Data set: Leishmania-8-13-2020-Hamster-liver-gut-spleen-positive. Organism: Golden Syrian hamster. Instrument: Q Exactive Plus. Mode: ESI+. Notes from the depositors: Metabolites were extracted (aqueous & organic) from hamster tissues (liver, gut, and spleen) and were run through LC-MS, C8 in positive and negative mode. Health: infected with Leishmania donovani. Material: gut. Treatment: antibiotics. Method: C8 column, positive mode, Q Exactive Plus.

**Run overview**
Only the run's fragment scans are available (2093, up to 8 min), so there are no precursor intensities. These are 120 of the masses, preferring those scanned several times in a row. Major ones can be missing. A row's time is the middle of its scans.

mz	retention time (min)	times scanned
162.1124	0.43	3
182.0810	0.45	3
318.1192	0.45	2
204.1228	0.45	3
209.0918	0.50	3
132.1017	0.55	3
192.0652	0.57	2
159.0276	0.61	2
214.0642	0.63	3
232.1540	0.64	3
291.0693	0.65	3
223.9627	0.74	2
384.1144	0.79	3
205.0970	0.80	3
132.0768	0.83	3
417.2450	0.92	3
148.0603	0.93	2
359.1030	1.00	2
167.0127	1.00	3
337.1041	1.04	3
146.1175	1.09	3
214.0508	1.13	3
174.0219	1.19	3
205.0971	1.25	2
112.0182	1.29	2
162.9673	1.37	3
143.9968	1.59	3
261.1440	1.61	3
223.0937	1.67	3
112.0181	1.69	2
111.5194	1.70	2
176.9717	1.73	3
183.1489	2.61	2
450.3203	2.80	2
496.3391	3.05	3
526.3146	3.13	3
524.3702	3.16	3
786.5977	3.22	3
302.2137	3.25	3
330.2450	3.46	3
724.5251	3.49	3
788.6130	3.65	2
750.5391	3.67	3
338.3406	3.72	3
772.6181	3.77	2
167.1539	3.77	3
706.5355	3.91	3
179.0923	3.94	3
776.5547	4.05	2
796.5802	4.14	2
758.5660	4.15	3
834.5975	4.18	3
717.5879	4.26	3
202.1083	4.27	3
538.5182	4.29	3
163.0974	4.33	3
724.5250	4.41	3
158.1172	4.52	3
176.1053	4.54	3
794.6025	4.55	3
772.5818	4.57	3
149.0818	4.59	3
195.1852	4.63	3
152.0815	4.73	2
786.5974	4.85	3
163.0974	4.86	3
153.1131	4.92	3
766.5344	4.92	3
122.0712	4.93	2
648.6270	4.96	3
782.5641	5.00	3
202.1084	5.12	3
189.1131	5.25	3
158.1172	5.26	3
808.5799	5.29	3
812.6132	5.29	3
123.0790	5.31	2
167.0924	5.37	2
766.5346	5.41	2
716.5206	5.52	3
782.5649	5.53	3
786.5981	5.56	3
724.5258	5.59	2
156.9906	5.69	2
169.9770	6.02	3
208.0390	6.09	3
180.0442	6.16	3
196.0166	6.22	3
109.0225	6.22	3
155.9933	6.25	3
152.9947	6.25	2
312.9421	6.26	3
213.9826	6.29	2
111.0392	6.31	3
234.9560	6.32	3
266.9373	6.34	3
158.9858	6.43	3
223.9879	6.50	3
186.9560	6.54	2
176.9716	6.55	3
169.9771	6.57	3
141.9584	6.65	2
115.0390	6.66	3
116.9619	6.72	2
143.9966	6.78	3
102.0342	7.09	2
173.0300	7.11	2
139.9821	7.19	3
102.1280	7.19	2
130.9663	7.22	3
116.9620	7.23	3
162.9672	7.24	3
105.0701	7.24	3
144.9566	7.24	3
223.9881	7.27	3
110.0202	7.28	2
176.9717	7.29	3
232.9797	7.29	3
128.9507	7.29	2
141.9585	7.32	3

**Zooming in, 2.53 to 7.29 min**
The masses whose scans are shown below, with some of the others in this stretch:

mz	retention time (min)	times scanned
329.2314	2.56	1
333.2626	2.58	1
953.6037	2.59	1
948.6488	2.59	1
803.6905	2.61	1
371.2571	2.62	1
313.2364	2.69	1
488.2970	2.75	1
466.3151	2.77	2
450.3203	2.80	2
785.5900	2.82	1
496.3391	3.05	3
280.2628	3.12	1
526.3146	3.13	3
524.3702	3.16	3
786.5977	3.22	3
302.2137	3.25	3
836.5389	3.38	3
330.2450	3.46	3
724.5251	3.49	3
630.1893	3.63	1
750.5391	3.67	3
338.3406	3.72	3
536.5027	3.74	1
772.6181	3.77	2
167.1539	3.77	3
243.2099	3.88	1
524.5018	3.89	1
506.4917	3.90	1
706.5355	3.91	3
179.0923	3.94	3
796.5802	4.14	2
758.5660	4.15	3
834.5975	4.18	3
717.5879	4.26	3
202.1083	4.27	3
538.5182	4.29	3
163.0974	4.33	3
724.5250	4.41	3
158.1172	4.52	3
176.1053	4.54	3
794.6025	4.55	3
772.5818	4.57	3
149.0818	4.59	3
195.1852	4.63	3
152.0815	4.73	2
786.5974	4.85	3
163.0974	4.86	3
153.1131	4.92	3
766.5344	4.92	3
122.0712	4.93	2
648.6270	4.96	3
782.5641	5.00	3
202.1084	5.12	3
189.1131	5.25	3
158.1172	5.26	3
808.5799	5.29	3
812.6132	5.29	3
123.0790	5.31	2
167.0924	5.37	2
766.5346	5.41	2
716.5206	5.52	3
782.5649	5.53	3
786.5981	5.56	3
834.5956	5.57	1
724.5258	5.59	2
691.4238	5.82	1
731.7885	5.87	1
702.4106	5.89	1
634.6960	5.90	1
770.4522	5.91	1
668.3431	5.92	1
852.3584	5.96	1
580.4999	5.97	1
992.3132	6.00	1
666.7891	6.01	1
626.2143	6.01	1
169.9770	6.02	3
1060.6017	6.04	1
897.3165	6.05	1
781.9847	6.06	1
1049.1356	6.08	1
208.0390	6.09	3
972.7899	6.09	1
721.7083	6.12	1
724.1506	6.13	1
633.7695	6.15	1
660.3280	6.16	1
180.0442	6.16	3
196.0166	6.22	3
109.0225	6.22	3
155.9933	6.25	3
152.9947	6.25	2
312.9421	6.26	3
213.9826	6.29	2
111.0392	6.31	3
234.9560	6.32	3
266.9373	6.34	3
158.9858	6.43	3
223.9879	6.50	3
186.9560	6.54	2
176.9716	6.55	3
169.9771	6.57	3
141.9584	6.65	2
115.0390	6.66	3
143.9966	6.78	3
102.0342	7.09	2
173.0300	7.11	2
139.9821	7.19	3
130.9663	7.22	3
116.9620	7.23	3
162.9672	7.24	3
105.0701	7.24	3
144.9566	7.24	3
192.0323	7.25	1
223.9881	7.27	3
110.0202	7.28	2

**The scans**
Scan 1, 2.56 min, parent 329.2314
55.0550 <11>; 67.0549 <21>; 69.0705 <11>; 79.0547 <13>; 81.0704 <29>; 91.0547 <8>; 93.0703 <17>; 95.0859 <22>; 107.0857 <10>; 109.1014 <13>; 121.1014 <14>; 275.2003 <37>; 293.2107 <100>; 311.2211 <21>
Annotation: Composition C18H33O5+; not identified further. Likely class: Fatty Acyls.
Peaks:
- 55.0550: C4H7+
- 67.0549: C5H7+
- 69.0705: C5H9+
- 79.0547: C6H7+
- 81.0704: C6H9+
- 91.0547: C7H7+
- 93.0703: C7H9+
- 95.0859: C7H11+
- 107.0857: C8H11+
- 109.1014: C8H13+
- 121.1014: C9H13+
- 275.2003: C18H27O2+ loss of 3 H2O
- 293.2107: C18H29O3+ loss of 2 H2O
- 311.2211: C18H31O4+ loss of H2O

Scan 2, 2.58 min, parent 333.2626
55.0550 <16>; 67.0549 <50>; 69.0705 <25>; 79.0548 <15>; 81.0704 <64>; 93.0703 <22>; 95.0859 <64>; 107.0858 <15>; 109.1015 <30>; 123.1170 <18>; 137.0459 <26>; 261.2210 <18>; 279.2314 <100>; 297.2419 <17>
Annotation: Likely formula C18H36O5 ([M+H]+, ion C18H37O5+). Likely class: Fatty Acyls.
Peaks:
- 55.0550: C4H7+
- 67.0549: C5H7+
- 69.0705: C5H9+
- 79.0548: C6H7+
- 81.0704: C6H9+
- 93.0703: C7H9+
- 95.0859: C7H11+
- 107.0858: C8H11+
- 109.1015: C8H13+
- 123.1170: C9H15+
- 261.2210: C18H29O+
- 279.2314: C18H31O2+ loss of 3 H2O
- 297.2419: C18H33O3+ loss of 2 H2O
Chance of each structure for C18H36O5 [M+H]+:
- CCCCCC(O)C(O)CC(O)CCCCCCCCC(=O)O (in silico): 0.05
- 9,10,13-trihydroxystearic acid, CCCCCC(O)CCC(O)C(O)CCCCCCCC(=O)O: 0.04
- 9,12,13-trihydroxyoctadecanoic acid, CCCCCC(O)C(O)CCC(O)CCCCCCCC(=O)O (in silico): 0.03
- none of these: 0.88

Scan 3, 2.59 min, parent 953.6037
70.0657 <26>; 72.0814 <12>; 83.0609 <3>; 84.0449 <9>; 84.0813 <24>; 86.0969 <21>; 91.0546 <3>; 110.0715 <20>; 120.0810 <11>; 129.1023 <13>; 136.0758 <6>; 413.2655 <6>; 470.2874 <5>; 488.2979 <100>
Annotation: Composition C52H86N2NaO12+; not identified further. Another ion of the same compound would help confirm this.
Peaks:
- 70.0657: C4H8N+
- 72.0814: C4H10N+
- 84.0449: C4H6NO+
- 84.0813: C5H10N+
- 86.0969: C5H12N+
- 120.0810: C8H10N+
- 129.1023: C6H13N2O+
- 136.0758: C8H10NO+

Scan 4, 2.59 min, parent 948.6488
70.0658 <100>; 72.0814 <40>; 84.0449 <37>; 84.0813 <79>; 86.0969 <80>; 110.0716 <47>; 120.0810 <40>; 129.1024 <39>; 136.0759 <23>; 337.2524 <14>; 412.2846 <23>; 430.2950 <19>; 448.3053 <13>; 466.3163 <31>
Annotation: Tentatively glycocholic acid, CC(CCC(=O)NCC(=O)O)C1CCC2C3C(O)CC4CC(O)CCC4(C)C3CC(O)C12C (C26H43NO6, [2M+NH4]+). Another ion of the same compound would help confirm this.
Peaks:
- 70.0658: C4H8N+
- 72.0814: C4H10N+
- 84.0449: C4H6NO+
- 84.0813: C5H10N+
- 86.0969: C5H12N+
- 110.0716: C5H8N3+
- 120.0810: C8H10N+
- 129.1024: C6H13N2O+
- 136.0759: C8H10NO+
- 412.2846: C26H38NO3+
- 430.2950: C26H40NO4+
- 466.3163: C26H44NO6+

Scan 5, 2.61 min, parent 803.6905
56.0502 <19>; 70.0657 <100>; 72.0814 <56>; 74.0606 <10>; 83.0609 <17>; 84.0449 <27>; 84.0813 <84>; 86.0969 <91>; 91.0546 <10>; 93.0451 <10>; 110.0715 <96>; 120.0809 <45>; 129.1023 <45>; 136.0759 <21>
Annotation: Low-mass fragments fit 120.0809 C8H10N+, 110.0715 C5H8N3+, 93.0451 C5H5N2+, 91.0546 C7H7+, 86.0969 C5H12N+, 84.0813 C5H10N+, 84.0449 C4H6NO+, 83.0609 C4H7N2+, 74.0606 C3H8NO+, 72.0814 C4H10N+, 70.0657 C4H8N+, 56.0502 C3H6N+. Commonly read as 120.0809 (phenylalanine immonium), 110.0715 (histidine immonium), 86.0969 (leucine or isoleucine immonium), though other structures fit. Formula: undetermined. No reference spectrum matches.

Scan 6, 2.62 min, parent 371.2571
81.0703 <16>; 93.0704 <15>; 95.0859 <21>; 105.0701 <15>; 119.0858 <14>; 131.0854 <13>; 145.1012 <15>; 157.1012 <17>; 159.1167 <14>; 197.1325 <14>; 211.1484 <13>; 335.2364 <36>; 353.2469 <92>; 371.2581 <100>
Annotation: Composition C24H35O3+; not identified further. Likely class: Steroids and steroid derivatives.
Peaks:
- 81.0703: C6H9+
- 93.0704: C7H9+
- 95.0859: C7H11+
- 105.0701: C8H9+
- 119.0858: C9H11+
- 131.0854: C10H11+
- 145.1012: C11H13+
- 157.1012: C12H13+
- 159.1167: C12H15+
- 197.1325: C15H17+
- 211.1484: C16H19+
- 335.2364: C24H31O+ loss of 2 H2O
- 353.2469: C24H33O2+ loss of H2O
- 371.2581: C24H35O3+ (precursor)

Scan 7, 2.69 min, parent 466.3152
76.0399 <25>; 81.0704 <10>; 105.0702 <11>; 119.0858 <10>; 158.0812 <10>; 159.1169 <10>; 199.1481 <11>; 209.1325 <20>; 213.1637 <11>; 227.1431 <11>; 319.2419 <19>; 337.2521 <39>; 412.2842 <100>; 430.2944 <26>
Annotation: Level 2: glycocholic acid | C26H43NO6 | [M+H]+ | C12C(O)CC3CC(O)CCC3(C)C1CC(O)C1(C)C(C(C)CCC(=O)NCC(=O)O)CCC21. Belongs to Lipids and lipid-like molecules / Steroids and steroid derivatives.
Peaks:
- 76.0399: C2H6NO2+
- 81.0704: C6H9+
- 105.0702: C8H9+
- 119.0858: C9H11+
- 158.0812: C7H12NO3+ (*C(C)CCC(=O)NCC(=O)O)
- 159.1169: C12H15+
- 199.1481: C15H19+
- 209.1325: C16H17+
- 213.1637: C16H21+
- 227.1431: C16H19O+
- 319.2419: C24H31+
- 337.2521: C24H33O+
- 412.2842: C26H38NO3+ loss of 3 H2O
- 430.2944: C26H40NO4+ loss of 2 H2O

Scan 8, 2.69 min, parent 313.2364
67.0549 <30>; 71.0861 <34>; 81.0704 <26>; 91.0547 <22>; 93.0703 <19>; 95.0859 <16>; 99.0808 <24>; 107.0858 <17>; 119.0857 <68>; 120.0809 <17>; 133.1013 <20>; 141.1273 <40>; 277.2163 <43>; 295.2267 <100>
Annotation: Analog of FA 18:3;O; mass difference +18.0106, +H2O. Ion formula C18H33O4+. The scaffold is a hypothesis.
Peaks:
- 67.0549: C5H7+
- 71.0861: C5H11+
- 81.0704: C6H9+
- 91.0547: C7H7+
- 93.0703: C7H9+
- 95.0859: C7H11+
- 99.0808: C6H11O+
- 107.0858: C8H11+
- 119.0857: C9H11+
- 133.1013: C10H13+
- 141.1273: C9H17O+
- 277.2163: C18H29O2+ loss of 2 H2O
- 295.2267: C18H31O3+ loss of H2O

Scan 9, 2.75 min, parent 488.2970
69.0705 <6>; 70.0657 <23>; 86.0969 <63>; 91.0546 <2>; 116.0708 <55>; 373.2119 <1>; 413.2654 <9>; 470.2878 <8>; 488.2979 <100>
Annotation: Appears at about the same time as scan 7, and together they fit one molecule, C26H43NO6, as [M+H]+ there and [M+Na]+ here. Tentatively glycocholic acid, CC(CCC(=O)NCC(=O)O)C1CCC2C3C(O)CC4CC(O)CCC4(C)C3CC(O)C12C (C26H43NO6, [M+Na]+). Another ion of the same compound would help confirm this.
Peaks:
- 69.0705: C5H9+
- 70.0657: C4H8N+
- 86.0969: C5H12N+
- 116.0708: C5H10NO2+
- 413.2654: C24H38NaO4+ loss of C2H5NO2
- 470.2878: C26H41NNaO5+ loss of H2O
- 488.2979: C26H43NNaO6+ (precursor)

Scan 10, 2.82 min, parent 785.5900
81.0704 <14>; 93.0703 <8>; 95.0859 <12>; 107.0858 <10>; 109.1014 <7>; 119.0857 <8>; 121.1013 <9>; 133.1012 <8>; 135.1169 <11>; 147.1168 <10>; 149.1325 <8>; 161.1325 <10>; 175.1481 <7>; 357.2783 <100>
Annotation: Composition C48H81O8+; not identified further. Likely class: Steroids and steroid derivatives.
Peaks:
- 81.0704: C6H9+
- 93.0703: C7H9+
- 95.0859: C7H11+
- 107.0858: C8H11+
- 109.1014: C8H13+
- 119.0857: C9H11+
- 121.1013: C9H13+
- 133.1012: C10H13+
- 135.1169: C10H15+
- 147.1168: C11H15+
- 149.1325: C11H17+
- 161.1325: C12H17+
- 175.1481: C13H19+
- 357.2783: C24H37O2+

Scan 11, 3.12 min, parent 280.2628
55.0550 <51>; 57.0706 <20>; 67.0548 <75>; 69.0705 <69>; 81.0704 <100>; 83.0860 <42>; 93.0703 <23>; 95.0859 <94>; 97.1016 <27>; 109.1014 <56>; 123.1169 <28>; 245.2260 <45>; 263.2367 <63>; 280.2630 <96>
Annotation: Composition C18H34NO+; not identified further. May be an in-source fragment.
Peaks:
- 55.0550: C4H7+
- 57.0706: C4H9+
- 67.0548: C5H7+
- 69.0705: C5H9+
- 81.0704: C6H9+
- 83.0860: C6H11+
- 93.0703: C7H9+
- 95.0859: C7H11+
- 97.1016: C7H13+
- 109.1014: C8H13+
- 123.1169: C9H15+
- 245.2260: C18H29+ loss of H2O + NH3
- 263.2367: C18H31O+ loss of NH3
- 280.2630: C18H34NO+ (precursor)

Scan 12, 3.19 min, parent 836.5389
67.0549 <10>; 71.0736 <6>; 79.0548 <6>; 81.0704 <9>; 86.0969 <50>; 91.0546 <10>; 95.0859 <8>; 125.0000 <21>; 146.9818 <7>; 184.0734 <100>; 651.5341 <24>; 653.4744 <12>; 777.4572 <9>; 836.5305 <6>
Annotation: Composition C44H80NNaO10P+; not identified further. Another ion of the same compound would help confirm this.
Peaks:
- 67.0549: C5H7+
- 79.0548: C6H7+
- 81.0704: C6H9+
- 86.0969: C5H12N+
- 91.0546: C7H7+
- 95.0859: C7H11+
- 146.9818: C2H5NaO4P+

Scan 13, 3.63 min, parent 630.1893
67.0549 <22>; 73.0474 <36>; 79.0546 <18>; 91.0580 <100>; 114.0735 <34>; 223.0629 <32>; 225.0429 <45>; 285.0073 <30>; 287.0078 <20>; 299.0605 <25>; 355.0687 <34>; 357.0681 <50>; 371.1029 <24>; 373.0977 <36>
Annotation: Low-mass fragments fit 79.0546 C6H7+, 67.0549 C5H7+. Formula: undetermined. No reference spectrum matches.

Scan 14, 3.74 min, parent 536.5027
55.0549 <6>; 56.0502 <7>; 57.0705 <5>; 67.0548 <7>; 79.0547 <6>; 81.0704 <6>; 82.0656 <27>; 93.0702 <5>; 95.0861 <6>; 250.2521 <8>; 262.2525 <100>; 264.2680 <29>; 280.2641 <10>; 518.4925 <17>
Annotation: Likely formula C34H65NO3 ([M+H]+, ion C34H66NO3+).
Peaks:
- 55.0549: C4H7+
- 56.0502: C3H6N+
- 57.0705: C4H9+
- 67.0548: C5H7+
- 79.0547: C6H7+
- 81.0704: C6H9+
- 82.0656: C5H8N+
- 93.0702: C7H9+
- 95.0861: C7H11+
- 262.2525: C18H32N+
- 264.2680: C18H34N+
- 280.2641: C18H34NO+
- 518.4925: C34H64NO2+ loss of H2O

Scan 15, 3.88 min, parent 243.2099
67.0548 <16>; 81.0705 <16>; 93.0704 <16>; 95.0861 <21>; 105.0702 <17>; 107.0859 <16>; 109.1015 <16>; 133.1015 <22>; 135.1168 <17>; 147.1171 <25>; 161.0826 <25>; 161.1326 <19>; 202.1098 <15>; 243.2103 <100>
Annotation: Composition C18H27+; not identified further.
Peaks:
- 67.0548: C5H7+
- 81.0705: C6H9+
- 93.0704: C7H9+
- 95.0861: C7H11+
- 105.0702: C8H9+
- 107.0859: C8H11+
- 109.1015: C8H13+
- 133.1015: C10H13+
- 135.1168: C10H15+
- 147.1171: C11H15+ loss of C7H12
- 161.1326: C12H17+ loss of C6H10
- 243.2103: C18H27+ (precursor)

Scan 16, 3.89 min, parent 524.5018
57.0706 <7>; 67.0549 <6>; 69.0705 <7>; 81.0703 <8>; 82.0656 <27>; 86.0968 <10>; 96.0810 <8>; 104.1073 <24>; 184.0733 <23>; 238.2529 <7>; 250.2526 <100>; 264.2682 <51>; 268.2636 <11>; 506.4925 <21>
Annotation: ceramide; Cer 33:1;O2; C33H65NO3; [M+H]+.
Peaks:
- 57.0706: C4H9+
- 67.0549: C5H7+
- 69.0705: C5H9+
- 81.0703: C6H9+
- 82.0656: C5H8N+
- 96.0810: C6H10N+
- 238.2529: C16H32N+
- 250.2526: C17H32N+
- 264.2682: C18H34N+
- 268.2636: C17H34NO+
- 506.4925: C33H64NO2+ loss of H2O

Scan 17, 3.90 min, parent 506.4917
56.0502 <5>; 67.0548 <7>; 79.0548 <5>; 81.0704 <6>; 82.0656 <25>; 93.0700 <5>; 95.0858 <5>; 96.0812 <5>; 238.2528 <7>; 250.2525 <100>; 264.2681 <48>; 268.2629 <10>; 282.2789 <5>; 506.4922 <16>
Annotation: Appears at about the same time as scan 16, and the two masses fit one molecule, C33H65NO3, as [M+H]+ there and [M+H-H2O]+ here. That would make the ion C33H64NO2+.
Peaks:
- 56.0502: C3H6N+
- 67.0548: C5H7+
- 79.0548: C6H7+
- 81.0704: C6H9+
- 82.0656: C5H8N+
- 93.0700: C7H9+
- 95.0858: C7H11+
- 96.0812: C6H10N+
- 238.2528: C16H32N+
- 250.2525: C17H32N+
- 264.2681: C18H34N+
- 268.2629: C17H34NO+
- 282.2789: C18H36NO+
- 506.4922: C33H64NO2+ (precursor)

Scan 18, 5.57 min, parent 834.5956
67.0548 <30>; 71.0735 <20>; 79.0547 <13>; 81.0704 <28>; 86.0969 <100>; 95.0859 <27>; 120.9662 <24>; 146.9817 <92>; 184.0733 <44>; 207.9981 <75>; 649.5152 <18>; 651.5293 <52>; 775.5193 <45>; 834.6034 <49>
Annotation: Likely formula C46H86NO8P ([M+Na]+, ion C46H86NNaO8P+). Likely class: Glycerophospholipids.
Peaks:
- 67.0548: C5H7+
- 79.0547: C6H7+
- 81.0704: C6H9+
- 86.0969: C5H12N+
- 95.0859: C7H11+
- 146.9817: C2H5NaO4P+
- 207.9981: C3H8NNaO6P+
- 834.6034: C46H86NNaO8P+ (precursor)

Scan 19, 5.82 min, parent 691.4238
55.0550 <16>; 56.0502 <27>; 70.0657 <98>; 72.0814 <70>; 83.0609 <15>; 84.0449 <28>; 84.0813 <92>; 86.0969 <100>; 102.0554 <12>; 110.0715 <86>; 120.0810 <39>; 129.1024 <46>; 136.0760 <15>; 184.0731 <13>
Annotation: Low-mass fragments fit 136.0760 C8H10NO+, 120.0810 C8H10N+, 110.0715 C5H8N3+, 102.0554 C4H8NO2+, 86.0969 C5H12N+, 84.0813 C5H10N+, 84.0449 C4H6NO+, 83.0609 C4H7N2+, 72.0814 C4H10N+, 70.0657 C4H8N+, 56.0502 C3H6N+, 55.0550 C4H7+. Commonly read as 136.0760 (tyrosine immonium), 120.0810 (phenylalanine immonium), 110.0715 (histidine immonium), though other structures fit. Formula: undetermined. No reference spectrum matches.

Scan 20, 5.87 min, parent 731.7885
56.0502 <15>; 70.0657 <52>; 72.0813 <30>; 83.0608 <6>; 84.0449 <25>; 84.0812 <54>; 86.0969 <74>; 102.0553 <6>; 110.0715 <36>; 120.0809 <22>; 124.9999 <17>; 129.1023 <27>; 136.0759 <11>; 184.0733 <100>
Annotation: Low-mass fragments fit 120.0809 C8H10N+, 110.0715 C5H8N3+, 102.0553 C4H8NO2+, 86.0969 C5H12N+, 84.0812 C5H10N+, 84.0449 C4H6NO+, 83.0608 C4H7N2+, 72.0813 C4H10N+, 70.0657 C4H8N+, 56.0502 C3H6N+. Commonly read as 120.0809 (phenylalanine immonium), 110.0715 (histidine immonium), 84.0812 (lysine or pipecolate immonium), though other structures fit. Formula: undetermined. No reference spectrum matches.

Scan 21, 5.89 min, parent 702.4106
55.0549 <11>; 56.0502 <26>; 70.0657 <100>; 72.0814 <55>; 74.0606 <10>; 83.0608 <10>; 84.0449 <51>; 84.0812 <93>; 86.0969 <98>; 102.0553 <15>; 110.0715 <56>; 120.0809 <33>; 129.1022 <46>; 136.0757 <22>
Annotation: Low-mass fragments fit 120.0809 C8H10N+, 110.0715 C5H8N3+, 102.0553 C4H8NO2+, 86.0969 C5H12N+, 84.0812 C5H10N+, 84.0449 C4H6NO+, 83.0608 C4H7N2+, 74.0606 C3H8NO+, 72.0814 C4H10N+, 70.0657 C4H8N+, 56.0502 C3H6N+, 55.0549 C4H7+. Commonly read as 120.0809 (phenylalanine immonium), 110.0715 (histidine immonium), 84.0812 (lysine or pipecolate immonium), though other structures fit. Formula: undetermined. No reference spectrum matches.

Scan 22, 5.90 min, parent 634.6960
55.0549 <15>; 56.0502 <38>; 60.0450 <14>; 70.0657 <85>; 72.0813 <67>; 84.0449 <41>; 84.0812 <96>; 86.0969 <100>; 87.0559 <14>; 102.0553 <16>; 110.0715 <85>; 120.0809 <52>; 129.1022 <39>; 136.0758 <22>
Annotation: Low-mass fragments fit 120.0809 C8H10N+, 110.0715 C5H8N3+, 102.0553 C4H8NO2+, 87.0559 C3H7N2O+, 86.0969 C5H12N+, 84.0812 C5H10N+, 84.0449 C4H6NO+, 72.0813 C4H10N+, 70.0657 C4H8N+, 60.0450 C2H6NO+, 56.0502 C3H6N+, 55.0549 C4H7+. Commonly read as 120.0809 (phenylalanine immonium), 110.0715 (histidine immonium), 84.0812 (lysine or pipecolate immonium), though other structures fit. Ranked ion formulas (unconfirmed): C42H88N3+, score 0.19. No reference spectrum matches.

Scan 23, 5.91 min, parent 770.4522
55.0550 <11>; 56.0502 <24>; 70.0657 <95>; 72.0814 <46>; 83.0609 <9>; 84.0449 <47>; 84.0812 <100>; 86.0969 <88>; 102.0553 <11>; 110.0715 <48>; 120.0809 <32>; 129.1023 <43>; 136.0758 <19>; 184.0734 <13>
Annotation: Low-mass fragments fit 120.0809 C8H10N+, 110.0715 C5H8N3+, 102.0553 C4H8NO2+, 86.0969 C5H12N+, 84.0812 C5H10N+, 84.0449 C4H6NO+, 83.0609 C4H7N2+, 72.0814 C4H10N+, 70.0657 C4H8N+, 56.0502 C3H6N+, 55.0550 C4H7+. Commonly read as 120.0809 (phenylalanine immonium), 110.0715 (histidine immonium), 84.0812 (lysine or pipecolate immonium), though other structures fit. Formula: undetermined. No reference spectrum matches.

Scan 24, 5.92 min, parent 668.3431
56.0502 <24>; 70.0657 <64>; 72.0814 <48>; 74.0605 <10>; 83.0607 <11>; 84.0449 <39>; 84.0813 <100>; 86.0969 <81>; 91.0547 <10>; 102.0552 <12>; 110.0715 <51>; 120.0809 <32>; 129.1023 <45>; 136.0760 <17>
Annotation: Low-mass fragments fit 136.0760 C8H10NO+, 120.0809 C8H10N+, 110.0715 C5H8N3+, 102.0552 C4H8NO2+, 91.0547 C7H7+, 86.0969 C5H12N+, 84.0813 C5H10N+, 84.0449 C4H6NO+, 83.0607 C4H7N2+, 74.0605 C3H8NO+, 72.0814 C4H10N+, 70.0657 C4H8N+, 56.0502 C3H6N+. Commonly read as 136.0760 (tyrosine immonium), 120.0809 (phenylalanine immonium), 110.0715 (histidine immonium), though other structures fit. Formula: undetermined. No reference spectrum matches.

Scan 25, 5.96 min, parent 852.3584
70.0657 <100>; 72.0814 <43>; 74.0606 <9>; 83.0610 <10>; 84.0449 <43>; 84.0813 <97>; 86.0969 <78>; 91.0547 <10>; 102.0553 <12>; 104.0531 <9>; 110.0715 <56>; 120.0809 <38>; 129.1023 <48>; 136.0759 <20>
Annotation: Low-mass fragments fit 120.0809 C8H10N+, 110.0715 C5H8N3+, 102.0553 C4H8NO2+, 91.0547 C7H7+, 86.0969 C5H12N+, 84.0813 C5H10N+, 84.0449 C4H6NO+, 83.0610 C4H7N2+, 74.0606 C3H8NO+, 72.0814 C4H10N+, 70.0657 C4H8N+. Commonly read as 120.0809 (phenylalanine immonium), 110.0715 (histidine immonium), 86.0969 (leucine or isoleucine immonium), though other structures fit. Formula: undetermined. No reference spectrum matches.

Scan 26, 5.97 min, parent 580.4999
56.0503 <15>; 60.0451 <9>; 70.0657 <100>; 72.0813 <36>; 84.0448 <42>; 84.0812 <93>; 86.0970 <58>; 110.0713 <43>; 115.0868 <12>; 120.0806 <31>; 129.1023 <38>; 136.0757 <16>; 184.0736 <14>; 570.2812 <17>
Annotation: Low-mass fragments fit 120.0806 C8H10N+, 115.0868 C5H11N2O+, 110.0713 C5H8N3+, 86.0970 C5H12N+, 84.0812 C5H10N+, 84.0448 C4H6NO+, 72.0813 C4H10N+, 70.0657 C4H8N+, 60.0451 C2H6NO+, 56.0503 C3H6N+. Commonly read as 120.0806 (phenylalanine immonium), 110.0713 (histidine immonium), 84.0812 (lysine or pipecolate immonium), though other structures fit. Formula: undetermined. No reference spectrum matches.

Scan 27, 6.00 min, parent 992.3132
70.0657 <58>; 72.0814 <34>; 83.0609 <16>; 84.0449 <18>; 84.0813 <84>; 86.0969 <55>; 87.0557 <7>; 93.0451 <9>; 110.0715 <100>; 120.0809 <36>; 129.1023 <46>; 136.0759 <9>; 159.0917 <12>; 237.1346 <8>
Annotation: Low-mass fragments fit 159.0917 C10H11N2+, 120.0809 C8H10N+, 110.0715 C5H8N3+, 93.0451 C5H5N2+, 87.0557 C3H7N2O+, 86.0969 C5H12N+, 84.0813 C5H10N+, 84.0449 C4H6NO+, 83.0609 C4H7N2+, 72.0814 C4H10N+, 70.0657 C4H8N+. Commonly read as 120.0809 (phenylalanine immonium), 110.0715 (histidine immonium), 86.0969 (leucine or isoleucine immonium), though other structures fit. Formula: undetermined. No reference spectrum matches.

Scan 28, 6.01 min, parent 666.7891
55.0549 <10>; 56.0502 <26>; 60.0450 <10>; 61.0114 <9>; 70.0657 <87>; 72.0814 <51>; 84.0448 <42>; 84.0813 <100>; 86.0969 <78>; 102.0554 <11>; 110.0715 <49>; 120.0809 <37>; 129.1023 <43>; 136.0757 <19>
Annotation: Low-mass fragments fit 120.0809 C8H10N+, 110.0715 C5H8N3+, 102.0554 C4H8NO2+, 86.0969 C5H12N+, 84.0813 C5H10N+, 84.0448 C4H6NO+, 72.0814 C4H10N+, 70.0657 C4H8N+, 60.0450 C2H6NO+, 56.0502 C3H6N+, 55.0549 C4H7+. Commonly read as 120.0809 (phenylalanine immonium), 110.0715 (histidine immonium), 84.0813 (lysine or pipecolate immonium), though other structures fit. Formula: undetermined. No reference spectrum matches.

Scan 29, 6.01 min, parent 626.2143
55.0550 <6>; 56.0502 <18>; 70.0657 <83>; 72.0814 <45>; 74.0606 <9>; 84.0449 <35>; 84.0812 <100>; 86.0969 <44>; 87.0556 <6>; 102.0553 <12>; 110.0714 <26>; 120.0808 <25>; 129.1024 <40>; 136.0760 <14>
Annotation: Low-mass fragments fit 120.0808 C8H10N+, 110.0714 C5H8N3+, 102.0553 C4H8NO2+, 87.0556 C3H7N2O+, 86.0969 C5H12N+, 84.0812 C5H10N+, 84.0449 C4H6NO+, 74.0606 C3H8NO+, 72.0814 C4H10N+, 70.0657 C4H8N+, 56.0502 C3H6N+, 55.0550 C4H7+. Commonly read as 120.0808 (phenylalanine immonium), 110.0714 (histidine immonium), 86.0969 (leucine or isoleucine immonium), though other structures fit. Ranked ion formulas (unconfirmed): C22H36N5O16+, score 0.11. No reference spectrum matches.

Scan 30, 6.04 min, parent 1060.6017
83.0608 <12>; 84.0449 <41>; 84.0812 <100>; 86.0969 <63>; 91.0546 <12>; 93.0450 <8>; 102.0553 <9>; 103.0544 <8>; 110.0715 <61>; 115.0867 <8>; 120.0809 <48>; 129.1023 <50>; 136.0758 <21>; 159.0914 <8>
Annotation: Low-mass fragments fit 159.0914 C10H11N2+, 120.0809 C8H10N+, 115.0867 C5H11N2O+, 110.0715 C5H8N3+, 103.0544 C8H7+, 102.0553 C4H8NO2+, 93.0450 C5H5N2+, 91.0546 C7H7+, 86.0969 C5H12N+, 84.0812 C5H10N+, 84.0449 C4H6NO+, 83.0608 C4H7N2+. Commonly read as 120.0809 (phenylalanine immonium), 110.0715 (histidine immonium), 86.0969 (leucine or isoleucine immonium), though other structures fit. Formula: undetermined. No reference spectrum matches.

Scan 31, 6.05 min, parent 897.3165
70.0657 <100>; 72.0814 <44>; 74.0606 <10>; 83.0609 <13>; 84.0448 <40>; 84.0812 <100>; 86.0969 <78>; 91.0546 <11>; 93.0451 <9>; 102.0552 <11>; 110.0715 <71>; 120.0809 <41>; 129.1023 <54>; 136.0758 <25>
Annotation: Low-mass fragments fit 120.0809 C8H10N+, 110.0715 C5H8N3+, 102.0552 C4H8NO2+, 93.0451 C5H5N2+, 91.0546 C7H7+, 86.0969 C5H12N+, 84.0812 C5H10N+, 84.0448 C4H6NO+, 83.0609 C4H7N2+, 74.0606 C3H8NO+, 72.0814 C4H10N+, 70.0657 C4H8N+. Commonly read as 120.0809 (phenylalanine immonium), 110.0715 (histidine immonium), 86.0969 (leucine or isoleucine immonium), though other structures fit. Formula: undetermined. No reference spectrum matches.

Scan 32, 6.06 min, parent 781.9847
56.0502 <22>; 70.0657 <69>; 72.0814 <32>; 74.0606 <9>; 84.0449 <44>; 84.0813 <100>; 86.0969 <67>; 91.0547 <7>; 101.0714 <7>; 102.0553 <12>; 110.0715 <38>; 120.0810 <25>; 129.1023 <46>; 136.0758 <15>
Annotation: Low-mass fragments fit 120.0810 C8H10N+, 110.0715 C5H8N3+, 102.0553 C4H8NO2+, 101.0714 C4H9N2O+, 91.0547 C7H7+, 86.0969 C5H12N+, 84.0813 C5H10N+, 84.0449 C4H6NO+, 74.0606 C3H8NO+, 72.0814 C4H10N+, 70.0657 C4H8N+, 56.0502 C3H6N+. Commonly read as 120.0810 (phenylalanine immonium), 110.0715 (histidine immonium), 86.0969 (leucine or isoleucine immonium), though other structures fit. Formula: undetermined. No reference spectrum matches.

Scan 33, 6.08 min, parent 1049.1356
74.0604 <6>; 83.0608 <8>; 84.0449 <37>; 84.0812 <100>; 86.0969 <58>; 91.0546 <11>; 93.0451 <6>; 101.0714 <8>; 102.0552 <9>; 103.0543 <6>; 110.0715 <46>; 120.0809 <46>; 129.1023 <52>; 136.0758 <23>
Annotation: Low-mass fragments fit 120.0809 C8H10N+, 110.0715 C5H8N3+, 103.0543 C8H7+, 102.0552 C4H8NO2+, 101.0714 C4H9N2O+, 93.0451 C5H5N2+, 91.0546 C7H7+, 86.0969 C5H12N+, 84.0812 C5H10N+, 84.0449 C4H6NO+, 83.0608 C4H7N2+, 74.0604 C3H8NO+. Commonly read as 120.0809 (phenylalanine immonium), 110.0715 (histidine immonium), 86.0969 (leucine or isoleucine immonium), though other structures fit. Formula: undetermined. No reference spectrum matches.

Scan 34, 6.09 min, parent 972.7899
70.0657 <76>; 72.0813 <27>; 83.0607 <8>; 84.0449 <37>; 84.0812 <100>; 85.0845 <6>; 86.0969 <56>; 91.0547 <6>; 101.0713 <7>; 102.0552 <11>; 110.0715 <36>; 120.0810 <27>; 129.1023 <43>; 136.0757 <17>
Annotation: Low-mass fragments fit 120.0810 C8H10N+, 110.0715 C5H8N3+, 102.0552 C4H8NO2+, 101.0713 C4H9N2O+, 91.0547 C7H7+, 86.0969 C5H12N+, 84.0812 C5H10N+, 84.0449 C4H6NO+, 83.0607 C4H7N2+, 72.0813 C4H10N+, 70.0657 C4H8N+. Commonly read as 120.0810 (phenylalanine immonium), 110.0715 (histidine immonium), 86.0969 (leucine or isoleucine immonium), though other structures fit. Formula: undetermined. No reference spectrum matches.

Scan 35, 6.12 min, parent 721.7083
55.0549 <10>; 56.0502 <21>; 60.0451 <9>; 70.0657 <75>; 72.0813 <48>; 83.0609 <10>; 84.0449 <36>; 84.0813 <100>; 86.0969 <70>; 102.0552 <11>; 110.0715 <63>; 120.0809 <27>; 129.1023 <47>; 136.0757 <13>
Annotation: Low-mass fragments fit 120.0809 C8H10N+, 110.0715 C5H8N3+, 102.0552 C4H8NO2+, 86.0969 C5H12N+, 84.0813 C5H10N+, 84.0449 C4H6NO+, 83.0609 C4H7N2+, 72.0813 C4H10N+, 70.0657 C4H8N+, 60.0451 C2H6NO+, 56.0502 C3H6N+, 55.0549 C4H7+. Commonly read as 120.0809 (phenylalanine immonium), 110.0715 (histidine immonium), 86.0969 (leucine or isoleucine immonium), though other structures fit. Formula: undetermined. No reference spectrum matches.

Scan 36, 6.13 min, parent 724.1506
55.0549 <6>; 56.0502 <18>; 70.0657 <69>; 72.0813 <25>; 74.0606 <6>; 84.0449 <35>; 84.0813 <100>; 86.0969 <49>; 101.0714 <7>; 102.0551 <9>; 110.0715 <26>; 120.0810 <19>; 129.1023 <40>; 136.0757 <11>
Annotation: Low-mass fragments fit 120.0810 C8H10N+, 110.0715 C5H8N3+, 102.0551 C4H8NO2+, 101.0714 C4H9N2O+, 86.0969 C5H12N+, 84.0813 C5H10N+, 84.0449 C4H6NO+, 74.0606 C3H8NO+, 72.0813 C4H10N+, 70.0657 C4H8N+, 56.0502 C3H6N+, 55.0549 C4H7+. Commonly read as 120.0810 (phenylalanine immonium), 110.0715 (histidine immonium), 86.0969 (leucine or isoleucine immonium), though other structures fit. Ranked ion formulas (unconfirmed): C22H34N3O24+, score 0.12. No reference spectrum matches.

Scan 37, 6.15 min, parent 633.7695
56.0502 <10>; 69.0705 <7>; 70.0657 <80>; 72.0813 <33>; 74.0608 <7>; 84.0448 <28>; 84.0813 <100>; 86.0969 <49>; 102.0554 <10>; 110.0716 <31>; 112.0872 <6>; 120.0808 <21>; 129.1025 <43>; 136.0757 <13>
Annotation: Low-mass fragments fit 120.0808 C8H10N+, 112.0872 C5H10N3+, 110.0716 C5H8N3+, 102.0554 C4H8NO2+, 86.0969 C5H12N+, 84.0813 C5H10N+, 84.0448 C4H6NO+, 74.0608 C3H8NO+, 72.0813 C4H10N+, 70.0657 C4H8N+, 69.0705 C5H9+, 56.0502 C3H6N+. Commonly read as 120.0808 (phenylalanine immonium), 110.0716 (histidine immonium), 86.0969 (leucine or isoleucine immonium), though other structures fit. Formula: undetermined. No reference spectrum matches.

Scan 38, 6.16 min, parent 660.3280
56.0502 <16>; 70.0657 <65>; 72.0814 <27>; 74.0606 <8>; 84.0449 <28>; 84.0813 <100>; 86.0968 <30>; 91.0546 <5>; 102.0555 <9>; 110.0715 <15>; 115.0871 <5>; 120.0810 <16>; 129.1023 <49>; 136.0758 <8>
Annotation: Low-mass fragments fit 120.0810 C8H10N+, 115.0871 C5H11N2O+, 110.0715 C5H8N3+, 102.0555 C4H8NO2+, 86.0968 C5H12N+, 84.0813 C5H10N+, 84.0449 C4H6NO+, 74.0606 C3H8NO+, 72.0814 C4H10N+, 70.0657 C4H8N+, 56.0502 C3H6N+. Commonly read as 120.0810 (phenylalanine immonium), 110.0715 (histidine immonium), 86.0968 (leucine or isoleucine immonium), though other structures fit. Formula: undetermined. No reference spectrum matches.

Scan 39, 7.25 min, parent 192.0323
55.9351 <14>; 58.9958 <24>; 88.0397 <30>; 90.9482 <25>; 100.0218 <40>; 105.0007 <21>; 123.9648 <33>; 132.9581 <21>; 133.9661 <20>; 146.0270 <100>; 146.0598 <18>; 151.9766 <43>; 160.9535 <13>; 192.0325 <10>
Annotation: Tentative composition C6H10NO4S+. This spectrum alone may not be enough to confirm it.
Peaks:
- 58.9958: C2H3S+
- 88.0397: C3H6NO2+
- 100.0218: C4H6NS+ loss of C2H4O4
- 105.0007: C3H5O2S+ loss of C3H5NO2
- 146.0270: C5H8NO2S+ loss of CH2O2
- 192.0325: C6H10NO4S+ (precursor)
Chance of each structure for C6H9NO4S [M+H]+:
- 2-methyl-1,3-thiazolidine-2,4-dicarboxylic acid, CC1(C(=O)O)NC(C(=O)O)CS1: 0.33
- 2-(carboxymethyl)-1,3-thiazolidine-4-carboxylic acid, O=C(O)CC1NC(C(=O)O)CS1: 0.06
- thiomorpholine-3,5-dicarboxylic acid, O=C(O)C1CSCC(C(=O)O)N1: 0.04
- 2-methyl-1,3-thiazolidine-2,5-dicarboxylic acid, CC1(C(=O)O)NCC(C(=O)O)S1: 0.04
- none of these: 0.53

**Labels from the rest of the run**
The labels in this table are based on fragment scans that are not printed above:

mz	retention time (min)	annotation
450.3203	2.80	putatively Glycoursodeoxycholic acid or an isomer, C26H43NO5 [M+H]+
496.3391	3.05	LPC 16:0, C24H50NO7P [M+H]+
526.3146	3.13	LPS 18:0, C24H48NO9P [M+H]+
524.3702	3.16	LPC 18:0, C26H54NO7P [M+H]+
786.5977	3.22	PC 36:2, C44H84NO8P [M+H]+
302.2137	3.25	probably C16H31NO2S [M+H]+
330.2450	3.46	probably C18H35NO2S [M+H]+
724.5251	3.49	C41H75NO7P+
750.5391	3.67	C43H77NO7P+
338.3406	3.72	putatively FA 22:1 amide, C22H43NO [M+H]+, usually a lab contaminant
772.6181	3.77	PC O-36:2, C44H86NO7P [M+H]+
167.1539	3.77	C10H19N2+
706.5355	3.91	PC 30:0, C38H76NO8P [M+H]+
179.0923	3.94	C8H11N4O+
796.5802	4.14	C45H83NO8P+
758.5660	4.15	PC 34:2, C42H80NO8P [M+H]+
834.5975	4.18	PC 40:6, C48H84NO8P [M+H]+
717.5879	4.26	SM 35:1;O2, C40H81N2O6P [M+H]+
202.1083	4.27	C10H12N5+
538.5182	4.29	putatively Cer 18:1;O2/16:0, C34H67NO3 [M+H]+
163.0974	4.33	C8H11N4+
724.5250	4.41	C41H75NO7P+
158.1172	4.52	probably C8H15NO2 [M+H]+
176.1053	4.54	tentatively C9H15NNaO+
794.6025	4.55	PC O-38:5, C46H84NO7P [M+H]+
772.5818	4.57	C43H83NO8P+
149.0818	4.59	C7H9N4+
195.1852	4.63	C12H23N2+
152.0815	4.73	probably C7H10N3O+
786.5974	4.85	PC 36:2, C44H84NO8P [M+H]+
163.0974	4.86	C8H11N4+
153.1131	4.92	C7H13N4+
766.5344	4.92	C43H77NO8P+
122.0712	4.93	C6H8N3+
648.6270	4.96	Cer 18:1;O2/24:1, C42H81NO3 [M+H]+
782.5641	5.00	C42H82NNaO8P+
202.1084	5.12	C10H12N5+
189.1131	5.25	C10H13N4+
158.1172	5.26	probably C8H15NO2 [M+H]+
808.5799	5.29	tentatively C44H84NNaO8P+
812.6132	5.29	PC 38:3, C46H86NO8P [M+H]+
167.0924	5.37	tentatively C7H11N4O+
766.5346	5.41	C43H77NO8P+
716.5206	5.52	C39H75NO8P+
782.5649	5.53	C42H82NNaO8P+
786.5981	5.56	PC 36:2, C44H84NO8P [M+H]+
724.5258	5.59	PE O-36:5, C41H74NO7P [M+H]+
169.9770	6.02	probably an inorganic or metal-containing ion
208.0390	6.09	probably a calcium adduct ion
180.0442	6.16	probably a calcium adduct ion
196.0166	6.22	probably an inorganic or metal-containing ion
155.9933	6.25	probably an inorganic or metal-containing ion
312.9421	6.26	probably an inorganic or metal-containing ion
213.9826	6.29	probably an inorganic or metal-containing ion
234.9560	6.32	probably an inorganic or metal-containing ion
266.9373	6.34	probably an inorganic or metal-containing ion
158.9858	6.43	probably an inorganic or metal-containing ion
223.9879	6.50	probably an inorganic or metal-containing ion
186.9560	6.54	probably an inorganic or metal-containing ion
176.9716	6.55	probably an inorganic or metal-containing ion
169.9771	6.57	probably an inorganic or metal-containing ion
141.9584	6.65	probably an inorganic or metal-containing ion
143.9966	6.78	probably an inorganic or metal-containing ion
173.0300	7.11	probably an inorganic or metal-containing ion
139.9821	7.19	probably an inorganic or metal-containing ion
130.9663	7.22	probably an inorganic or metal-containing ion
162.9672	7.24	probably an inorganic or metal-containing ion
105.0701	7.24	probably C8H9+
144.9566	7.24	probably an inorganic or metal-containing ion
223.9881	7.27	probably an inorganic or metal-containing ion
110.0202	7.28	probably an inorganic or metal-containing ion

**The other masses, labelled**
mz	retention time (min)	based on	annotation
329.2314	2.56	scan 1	C18H33O5+
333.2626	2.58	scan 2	probably C18H36O5 [M+H]+
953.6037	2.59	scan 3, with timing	probably [2M+Na]+ of the molecule that gives 948.6488 (tentatively glycocholic acid)
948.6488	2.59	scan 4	tentatively glycocholic acid, C26H43NO6 [2M+NH4]+
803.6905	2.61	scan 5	unlabelled
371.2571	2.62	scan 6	C24H35O3+
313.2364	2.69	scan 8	C18H33O4+
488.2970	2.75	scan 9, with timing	probably [M+Na]+ of the molecule that gives 466.3151 (putatively glycocholic acid)
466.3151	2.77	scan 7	putatively glycocholic acid, C26H43NO6 [M+H]+
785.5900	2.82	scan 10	C48H81O8+
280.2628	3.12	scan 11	C18H34NO+
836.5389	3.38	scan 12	probably C44H80NNaO10P+
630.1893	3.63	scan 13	unlabelled
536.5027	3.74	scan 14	probably C34H65NO3 [M+H]+
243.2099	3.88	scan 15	C18H27+
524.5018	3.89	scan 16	Cer 33:1;O2, C33H65NO3 [M+H]+
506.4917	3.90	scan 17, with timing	probably [M+H-H2O]+ of the molecule that gives 524.5018 (Cer 33:1;O2)
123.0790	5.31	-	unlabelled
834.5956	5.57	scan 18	probably C46H86NO8P [M+Na]+
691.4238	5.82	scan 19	unlabelled
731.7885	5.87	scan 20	unlabelled
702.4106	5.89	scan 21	unlabelled
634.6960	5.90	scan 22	unlabelled
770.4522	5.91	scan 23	unlabelled
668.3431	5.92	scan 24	unlabelled
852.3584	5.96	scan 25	unlabelled
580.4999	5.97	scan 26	unlabelled
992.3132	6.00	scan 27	unlabelled
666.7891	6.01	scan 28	unlabelled
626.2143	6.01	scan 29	unlabelled
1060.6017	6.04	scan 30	unlabelled
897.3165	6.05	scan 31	unlabelled
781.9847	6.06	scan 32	unlabelled
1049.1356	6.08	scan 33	unlabelled
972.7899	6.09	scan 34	unlabelled
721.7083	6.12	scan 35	unlabelled
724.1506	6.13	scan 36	unlabelled
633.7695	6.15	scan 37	unlabelled
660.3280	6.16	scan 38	unlabelled
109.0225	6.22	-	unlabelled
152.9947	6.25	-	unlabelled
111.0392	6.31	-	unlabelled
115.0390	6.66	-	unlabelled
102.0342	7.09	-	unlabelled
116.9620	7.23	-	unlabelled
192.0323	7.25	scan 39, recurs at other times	tentatively C6H10NO4S+ (perhaps background, or a peak's tail)

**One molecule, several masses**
- At 2.59 min, 2 masses probably come from one molecule, tentatively glycocholic acid (C26H43NO6): 948.6488 [2M+NH4]+ and 953.6037 [2M+Na]+.
- At 2.77 min, 2 masses probably come from one molecule, putatively glycocholic acid (C26H43NO6): 466.3151 [M+H]+ and 488.2970 [M+Na]+.
- At 3.89 min, 2 masses probably come from one molecule, Cer 33:1;O2 (C33H65NO3): 524.5018 [M+H]+ and 506.4917 [M+H-H2O]+.